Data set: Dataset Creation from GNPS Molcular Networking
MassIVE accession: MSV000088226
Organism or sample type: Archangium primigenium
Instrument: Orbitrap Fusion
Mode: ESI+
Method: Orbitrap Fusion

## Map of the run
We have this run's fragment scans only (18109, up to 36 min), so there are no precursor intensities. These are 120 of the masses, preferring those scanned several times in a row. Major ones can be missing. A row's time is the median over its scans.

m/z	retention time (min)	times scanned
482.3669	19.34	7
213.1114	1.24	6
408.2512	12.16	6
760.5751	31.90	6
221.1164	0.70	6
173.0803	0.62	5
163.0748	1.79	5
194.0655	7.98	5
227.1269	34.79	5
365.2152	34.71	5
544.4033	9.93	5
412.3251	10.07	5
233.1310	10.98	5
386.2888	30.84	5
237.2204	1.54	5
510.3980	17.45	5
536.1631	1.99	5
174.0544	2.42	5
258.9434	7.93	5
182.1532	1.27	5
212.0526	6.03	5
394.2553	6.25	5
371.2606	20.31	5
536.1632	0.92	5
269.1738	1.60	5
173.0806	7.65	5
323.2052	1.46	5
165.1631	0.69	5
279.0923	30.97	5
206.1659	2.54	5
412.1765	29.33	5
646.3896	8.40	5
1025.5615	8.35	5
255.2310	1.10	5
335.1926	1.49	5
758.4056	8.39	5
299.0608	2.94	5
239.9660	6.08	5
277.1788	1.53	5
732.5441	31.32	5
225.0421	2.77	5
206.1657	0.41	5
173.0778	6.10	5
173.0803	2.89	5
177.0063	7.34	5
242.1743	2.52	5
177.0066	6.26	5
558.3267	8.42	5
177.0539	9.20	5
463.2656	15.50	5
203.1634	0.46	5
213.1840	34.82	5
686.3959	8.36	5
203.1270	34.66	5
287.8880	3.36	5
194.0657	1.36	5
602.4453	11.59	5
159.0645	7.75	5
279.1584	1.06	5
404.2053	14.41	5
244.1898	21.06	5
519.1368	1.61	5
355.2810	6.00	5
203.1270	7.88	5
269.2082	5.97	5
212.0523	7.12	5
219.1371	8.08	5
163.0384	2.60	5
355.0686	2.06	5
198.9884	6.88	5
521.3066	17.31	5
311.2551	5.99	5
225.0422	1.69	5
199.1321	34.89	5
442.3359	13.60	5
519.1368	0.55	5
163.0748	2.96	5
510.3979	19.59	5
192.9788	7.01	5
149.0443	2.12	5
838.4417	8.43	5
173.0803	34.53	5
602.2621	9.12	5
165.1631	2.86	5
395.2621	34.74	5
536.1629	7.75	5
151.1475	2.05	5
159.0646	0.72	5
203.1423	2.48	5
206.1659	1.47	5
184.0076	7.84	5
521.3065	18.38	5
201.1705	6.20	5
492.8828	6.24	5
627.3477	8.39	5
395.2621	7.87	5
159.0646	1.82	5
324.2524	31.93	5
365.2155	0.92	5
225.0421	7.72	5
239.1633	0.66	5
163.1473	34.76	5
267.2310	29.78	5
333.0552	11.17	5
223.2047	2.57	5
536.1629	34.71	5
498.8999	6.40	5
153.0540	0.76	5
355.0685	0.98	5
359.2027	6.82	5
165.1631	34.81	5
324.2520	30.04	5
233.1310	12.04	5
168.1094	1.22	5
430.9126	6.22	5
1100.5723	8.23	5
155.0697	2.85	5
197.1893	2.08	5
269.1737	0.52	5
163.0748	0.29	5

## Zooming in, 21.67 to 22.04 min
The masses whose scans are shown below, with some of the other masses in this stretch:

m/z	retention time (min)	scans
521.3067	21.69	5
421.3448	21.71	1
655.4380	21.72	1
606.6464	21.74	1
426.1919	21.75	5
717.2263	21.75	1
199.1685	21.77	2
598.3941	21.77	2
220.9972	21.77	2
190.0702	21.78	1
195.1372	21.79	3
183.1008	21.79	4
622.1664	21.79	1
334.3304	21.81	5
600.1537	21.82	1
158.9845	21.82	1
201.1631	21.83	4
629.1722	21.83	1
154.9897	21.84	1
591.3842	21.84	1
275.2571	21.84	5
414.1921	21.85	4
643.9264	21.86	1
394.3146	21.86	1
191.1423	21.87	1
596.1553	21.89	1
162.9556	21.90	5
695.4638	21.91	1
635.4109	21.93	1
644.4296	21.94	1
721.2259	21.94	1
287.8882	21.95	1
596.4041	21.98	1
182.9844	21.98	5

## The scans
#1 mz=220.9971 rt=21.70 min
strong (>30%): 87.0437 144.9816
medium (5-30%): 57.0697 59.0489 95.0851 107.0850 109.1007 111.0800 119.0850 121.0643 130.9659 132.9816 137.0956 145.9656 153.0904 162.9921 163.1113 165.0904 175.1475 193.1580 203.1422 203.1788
Neutral losses: C2H5NO2 to 145.9656. No confident formula. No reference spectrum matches.

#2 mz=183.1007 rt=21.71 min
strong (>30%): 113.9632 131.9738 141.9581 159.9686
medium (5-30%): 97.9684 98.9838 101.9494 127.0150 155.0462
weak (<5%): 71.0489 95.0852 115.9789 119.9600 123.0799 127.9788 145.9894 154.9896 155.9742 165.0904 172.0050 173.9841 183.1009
Ion formula probably C10H15O3+. The call may need more than this one scan. Much of the strong signal is not assigned to this ion.

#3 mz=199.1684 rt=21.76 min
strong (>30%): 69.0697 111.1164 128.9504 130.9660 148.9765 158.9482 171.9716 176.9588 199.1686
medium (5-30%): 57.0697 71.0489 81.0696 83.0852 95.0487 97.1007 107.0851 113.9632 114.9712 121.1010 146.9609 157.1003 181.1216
Ion C12H23O2+, likely [M+H]+ of C12H22O2; structure open. Much of the strong signal is not assigned to this ion.

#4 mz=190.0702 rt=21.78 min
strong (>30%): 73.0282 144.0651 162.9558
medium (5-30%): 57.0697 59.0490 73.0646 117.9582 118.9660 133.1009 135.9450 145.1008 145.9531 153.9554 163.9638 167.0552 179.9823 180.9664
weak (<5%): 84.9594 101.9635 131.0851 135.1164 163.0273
Ion C7H12NO5+, likely [M+H]+ of C7H11NO5; structure open. Estimated probability 0.88.
Peak assignments: 57.0697: C4H9+ | 59.0490: C3H7O+ | 73.0282: C3H5O2+ | 73.0646: C4H9O+ | 144.0651: C6H10NO3+

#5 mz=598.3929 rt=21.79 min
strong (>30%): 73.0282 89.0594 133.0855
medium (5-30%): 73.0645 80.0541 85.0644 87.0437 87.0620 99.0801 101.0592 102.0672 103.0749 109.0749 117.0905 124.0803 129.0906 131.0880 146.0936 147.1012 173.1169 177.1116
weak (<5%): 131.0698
Tentative formulas, best first: C32H56NO9+ 0.57. Under C32H56NO9+: fragments: 173.1169 C9H17O3+, 147.1012 C7H15O3+, 131.0698 C6H11O3+, 129.0906 C7H13O2+, 117.0905 C6H13O2+, 103.0749 C5H11O2+, 101.0592 C5H9O2+, 99.0801 C6H11O+, 87.0437 C4H7O2+, 85.0644 C5H9O+, 73.0645 C4H9O+, 73.0282 C3H5O2+. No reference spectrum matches.

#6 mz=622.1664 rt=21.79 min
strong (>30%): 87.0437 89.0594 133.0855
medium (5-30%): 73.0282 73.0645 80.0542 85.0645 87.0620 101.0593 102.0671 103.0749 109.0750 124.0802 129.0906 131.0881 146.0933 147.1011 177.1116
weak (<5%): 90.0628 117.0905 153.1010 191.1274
By mass alone: 147.1011 C7H15O3+, 129.0906 C7H13O2+, 103.0749 C5H11O2+, 101.0593 C5H9O2+, 89.0594 C4H9O2+, 87.0437 C4H7O2+, 85.0645 C5H9O+, 73.0645 C4H9O+, 73.0282 C3H5O2+. No confident formula. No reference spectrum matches.

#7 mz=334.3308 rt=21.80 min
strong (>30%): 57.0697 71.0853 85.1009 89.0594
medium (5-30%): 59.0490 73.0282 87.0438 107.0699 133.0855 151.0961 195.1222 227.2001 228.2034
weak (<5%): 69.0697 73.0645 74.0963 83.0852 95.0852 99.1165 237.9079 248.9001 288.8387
Ion C19H44NO3+, likely [M+NH4]+ of C19H40O3; structure open. Estimated probability 0.80.
Chance of each structure for C19H40O3 [M+NH4]+: 2-(2-pentadecoxyethoxy)ethanol, CCCCCCCCCCCCCCCOCCOCCO: 46% | not listed: 54%
Peak assignments: 57.0697: C4H9+ | 59.0490: C3H7O+ | 71.0853: C5H11+ | 73.0282: C3H5O2+ | 73.0645: C4H9O+ | 85.1009: C6H13+ | 87.0438: C4H7O2+ | 107.0699: C4H11O3+

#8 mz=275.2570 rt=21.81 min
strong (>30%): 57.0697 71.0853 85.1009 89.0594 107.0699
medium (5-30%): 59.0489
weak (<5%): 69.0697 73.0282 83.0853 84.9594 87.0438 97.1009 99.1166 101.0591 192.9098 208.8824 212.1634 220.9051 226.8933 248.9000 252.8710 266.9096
Likely 2-(2-dodecoxyethoxy)ethanol, CCCCCCCCCCCCOCCOCCO or a close isomer (C16H34O3, [M+H]+). Estimated probability 0.77. Class: Organooxygen compounds.
Peak assignments: 57.0697: C4H9+ | 59.0489: C3H7O+ | 71.0853: C5H11+ | 73.0282: C3H5O2+ | 85.1009: C6H13+ | 99.1166: C7H15+ | 107.0699: C4H11O3+

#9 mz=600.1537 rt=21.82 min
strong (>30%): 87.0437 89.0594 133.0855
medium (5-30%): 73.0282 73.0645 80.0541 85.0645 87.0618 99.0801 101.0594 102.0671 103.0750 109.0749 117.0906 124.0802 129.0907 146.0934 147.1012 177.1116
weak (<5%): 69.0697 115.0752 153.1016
Ion C25H30NO16+; neutral C25H26O16, RDBE 13; structure open.
Peak assignments: 69.0697: C5H9+ | 73.0282: C3H5O2+ | 73.0645: C4H9O+ | 85.0645: C5H9O+ | 87.0437: C4H7O2+ | 89.0594: C4H9O2+ | 99.0801: C6H11O+ | 101.0594: C5H9O2+ | 103.0750: C5H11O2+ | 115.0752: C6H11O2+ | 117.0906: C6H13O2+ | 129.0907: C7H13O2+ | 147.1012: C7H15O3+ | 177.1116: C8H17O4+

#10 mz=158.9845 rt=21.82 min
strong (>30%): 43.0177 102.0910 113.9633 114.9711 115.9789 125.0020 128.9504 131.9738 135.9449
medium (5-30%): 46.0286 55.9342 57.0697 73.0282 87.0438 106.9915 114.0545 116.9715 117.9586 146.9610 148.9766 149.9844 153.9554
Probably not a sample metabolite as such: iron adduct ion, FeC3H7N2O2+. Estimated probability 0.97.

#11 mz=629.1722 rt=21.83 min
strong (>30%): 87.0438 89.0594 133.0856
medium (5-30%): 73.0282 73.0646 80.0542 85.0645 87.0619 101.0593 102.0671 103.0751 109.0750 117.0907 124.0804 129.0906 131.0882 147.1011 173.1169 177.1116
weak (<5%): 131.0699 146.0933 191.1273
By mass alone: 173.1169 C9H17O3+, 147.1011 C7H15O3+, 129.0906 C7H13O2+, 117.0907 C6H13O2+, 103.0751 C5H11O2+, 101.0593 C5H9O2+, 89.0594 C4H9O2+, 87.0438 C4H7O2+, 85.0645 C5H9O+, 73.0646 C4H9O+, 73.0282 C3H5O2+. No confident formula. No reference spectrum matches.

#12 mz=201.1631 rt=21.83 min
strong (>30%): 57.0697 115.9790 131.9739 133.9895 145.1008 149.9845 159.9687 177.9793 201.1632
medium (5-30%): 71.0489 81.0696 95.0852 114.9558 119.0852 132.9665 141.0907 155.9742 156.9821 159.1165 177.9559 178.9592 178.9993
Ion formula probably C15H21+. Much of the strong signal is not assigned to this ion.

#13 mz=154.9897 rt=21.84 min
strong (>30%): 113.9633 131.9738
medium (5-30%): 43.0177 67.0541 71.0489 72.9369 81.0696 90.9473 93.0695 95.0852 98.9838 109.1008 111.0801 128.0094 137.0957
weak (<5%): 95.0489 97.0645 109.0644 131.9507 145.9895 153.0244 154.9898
Probably not a sample metabolite as such: iron adduct ion, FeC4H7N2O+. Estimated probability 0.95.

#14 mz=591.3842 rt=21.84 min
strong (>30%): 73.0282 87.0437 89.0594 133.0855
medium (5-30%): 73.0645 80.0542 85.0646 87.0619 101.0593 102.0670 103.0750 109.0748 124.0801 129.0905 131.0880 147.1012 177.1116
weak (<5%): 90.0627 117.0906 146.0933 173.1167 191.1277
By mass alone: 147.1012 C7H15O3+, 129.0905 C7H13O2+, 103.0750 C5H11O2+, 101.0593 C5H9O2+, 89.0594 C4H9O2+, 87.0437 C4H7O2+, 85.0646 C5H9O+, 73.0645 C4H9O+, 73.0282 C3H5O2+. Tentative formulas, best first: C32H56NaO8+ 0.11. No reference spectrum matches.

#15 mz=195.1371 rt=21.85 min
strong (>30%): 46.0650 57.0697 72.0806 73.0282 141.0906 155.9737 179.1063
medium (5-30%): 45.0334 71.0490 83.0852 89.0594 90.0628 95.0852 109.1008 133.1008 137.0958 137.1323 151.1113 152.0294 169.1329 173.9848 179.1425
By mass alone: 151.1113 C10H15O+, 141.0906 C8H13O2+, 137.1323 C10H17+, 137.0958 C9H13O+, 109.1008 C8H13+, 95.0852 C7H11+, 89.0594 C4H9O2+, 83.0852 C6H11+, 73.0282 C3H5O2+, 72.0806 C4H10N+, 71.0490 C4H7O+, 57.0697 C4H9+, 46.0650 C2H8N+, 45.0334 C2H5O+. No confident formula. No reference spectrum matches.

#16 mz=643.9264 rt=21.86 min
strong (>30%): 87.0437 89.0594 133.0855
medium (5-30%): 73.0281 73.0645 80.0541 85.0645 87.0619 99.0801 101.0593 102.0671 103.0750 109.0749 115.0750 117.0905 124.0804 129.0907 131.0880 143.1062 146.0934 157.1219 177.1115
By mass alone: 157.1219 C9H17O2+, 143.1062 C8H15O2+, 129.0907 C7H13O2+, 117.0905 C6H13O2+, 115.0750 C6H11O2+, 103.0750 C5H11O2+, 101.0593 C5H9O2+, 99.0801 C6H11O+, 89.0594 C4H9O2+, 87.0437 C4H7O2+, 85.0645 C5H9O+, 73.0645 C4H9O+, 73.0281 C3H5O2+. No confident formula. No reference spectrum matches.

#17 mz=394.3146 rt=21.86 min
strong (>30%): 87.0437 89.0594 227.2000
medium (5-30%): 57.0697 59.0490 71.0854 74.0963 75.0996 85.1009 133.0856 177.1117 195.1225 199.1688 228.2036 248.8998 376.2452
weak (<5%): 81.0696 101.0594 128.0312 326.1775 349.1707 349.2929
Ion formula probably C20H44NO6+. Estimated probability 0.84.
Peak assignments: 57.0697: C4H9+ | 59.0490: C3H7O+ | 71.0854: C5H11+ | 81.0696: C6H9+ | 85.1009: C6H13+ | 87.0437: C4H7O2+ | 89.0594: C4H9O2+ | 101.0594: C5H9O2+ | 177.1117: C8H17O4+ | 195.1225: C8H19O5+ | 199.1688: C12H23O2+ | 349.2929: C19H41O5+

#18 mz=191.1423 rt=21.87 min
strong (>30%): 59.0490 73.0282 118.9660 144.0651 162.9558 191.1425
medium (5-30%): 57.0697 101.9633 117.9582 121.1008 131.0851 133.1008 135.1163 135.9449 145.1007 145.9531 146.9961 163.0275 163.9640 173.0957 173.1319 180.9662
Ion formula probably C13H19O+. Much of the strong signal is not assigned to this ion.

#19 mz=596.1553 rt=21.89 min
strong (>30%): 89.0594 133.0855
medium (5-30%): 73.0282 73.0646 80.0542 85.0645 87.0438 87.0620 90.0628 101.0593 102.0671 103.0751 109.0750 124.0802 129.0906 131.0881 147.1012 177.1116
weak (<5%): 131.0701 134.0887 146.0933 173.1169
By mass alone: 147.1012 C7H15O3+, 129.0906 C7H13O2+, 103.0751 C5H11O2+, 101.0593 C5H9O2+, 89.0594 C4H9O2+, 87.0438 C4H7O2+, 85.0645 C5H9O+, 73.0646 C4H9O+, 73.0282 C3H5O2+. Tentative formulas, best first: C24H31NNaO15+ 0.08. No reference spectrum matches.

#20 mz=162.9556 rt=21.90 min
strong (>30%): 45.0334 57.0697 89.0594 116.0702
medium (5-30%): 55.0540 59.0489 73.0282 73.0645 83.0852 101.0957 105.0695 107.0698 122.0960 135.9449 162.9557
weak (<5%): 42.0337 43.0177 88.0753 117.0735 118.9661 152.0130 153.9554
No confident formula. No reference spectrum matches.

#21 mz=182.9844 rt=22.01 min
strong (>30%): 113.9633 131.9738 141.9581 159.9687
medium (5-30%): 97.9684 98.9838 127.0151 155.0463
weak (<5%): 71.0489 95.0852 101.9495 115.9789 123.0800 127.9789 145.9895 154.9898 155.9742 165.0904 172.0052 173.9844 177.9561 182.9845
Probably not a sample metabolite as such: iron adduct ion, FeC5H7N2O2+. Estimated probability 0.93.

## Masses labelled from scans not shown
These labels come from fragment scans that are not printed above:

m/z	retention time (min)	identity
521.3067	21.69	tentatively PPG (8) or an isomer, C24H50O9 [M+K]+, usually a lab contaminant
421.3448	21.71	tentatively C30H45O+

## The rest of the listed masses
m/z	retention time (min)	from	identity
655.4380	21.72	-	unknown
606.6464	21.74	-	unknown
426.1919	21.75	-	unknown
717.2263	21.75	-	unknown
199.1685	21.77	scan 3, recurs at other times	probably C12H22O2 [M+H]+ (the spectrum may be mixed) (perhaps background, or a peak's tail)
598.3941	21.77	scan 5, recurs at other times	unknown (perhaps background, or a peak's tail)
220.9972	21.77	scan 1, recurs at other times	unknown (perhaps background, or a peak's tail)
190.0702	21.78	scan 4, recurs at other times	probably C7H11NO5 [M+H]+ (perhaps background, or a peak's tail)
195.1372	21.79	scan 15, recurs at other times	unknown (perhaps background, or a peak's tail)
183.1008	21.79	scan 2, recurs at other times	tentatively C10H15O3+ (the spectrum may be mixed) (perhaps background, or a peak's tail)
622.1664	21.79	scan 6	unknown
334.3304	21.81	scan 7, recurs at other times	probably C19H40O3 [M+NH4]+ (perhaps background, or a peak's tail)
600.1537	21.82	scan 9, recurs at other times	C25H30NO16+ (perhaps background, or a peak's tail)
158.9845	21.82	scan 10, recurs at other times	probably an iron adduct ion (perhaps background, or a peak's tail)
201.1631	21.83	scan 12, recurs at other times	tentatively C15H21+ (the spectrum may be mixed) (perhaps background, or a peak's tail)
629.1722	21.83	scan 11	unknown
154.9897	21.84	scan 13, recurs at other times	probably an iron adduct ion (perhaps background, or a peak's tail)
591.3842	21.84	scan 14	unknown
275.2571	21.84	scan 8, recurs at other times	likely 2-(2-dodecoxyethoxy)ethanol or an isomer, C16H34O3 [M+H]+, usually a lab contaminant (perhaps background, or a peak's tail)
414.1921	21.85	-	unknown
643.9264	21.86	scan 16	unknown
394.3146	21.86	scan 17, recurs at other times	tentatively C20H44NO6+ (perhaps background, or a peak's tail)
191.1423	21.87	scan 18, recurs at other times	tentatively C13H19O+ (the spectrum may be mixed) (perhaps background, or a peak's tail)
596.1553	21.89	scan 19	unknown
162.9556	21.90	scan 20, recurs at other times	unknown (perhaps background, or a peak's tail)
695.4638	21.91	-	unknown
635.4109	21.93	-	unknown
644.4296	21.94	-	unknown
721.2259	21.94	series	likely a PEG-type polymer or detergent, in a series with steps of C2H4O
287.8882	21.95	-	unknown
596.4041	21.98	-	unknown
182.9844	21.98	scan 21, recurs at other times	probably an iron adduct ion (perhaps background, or a peak's tail)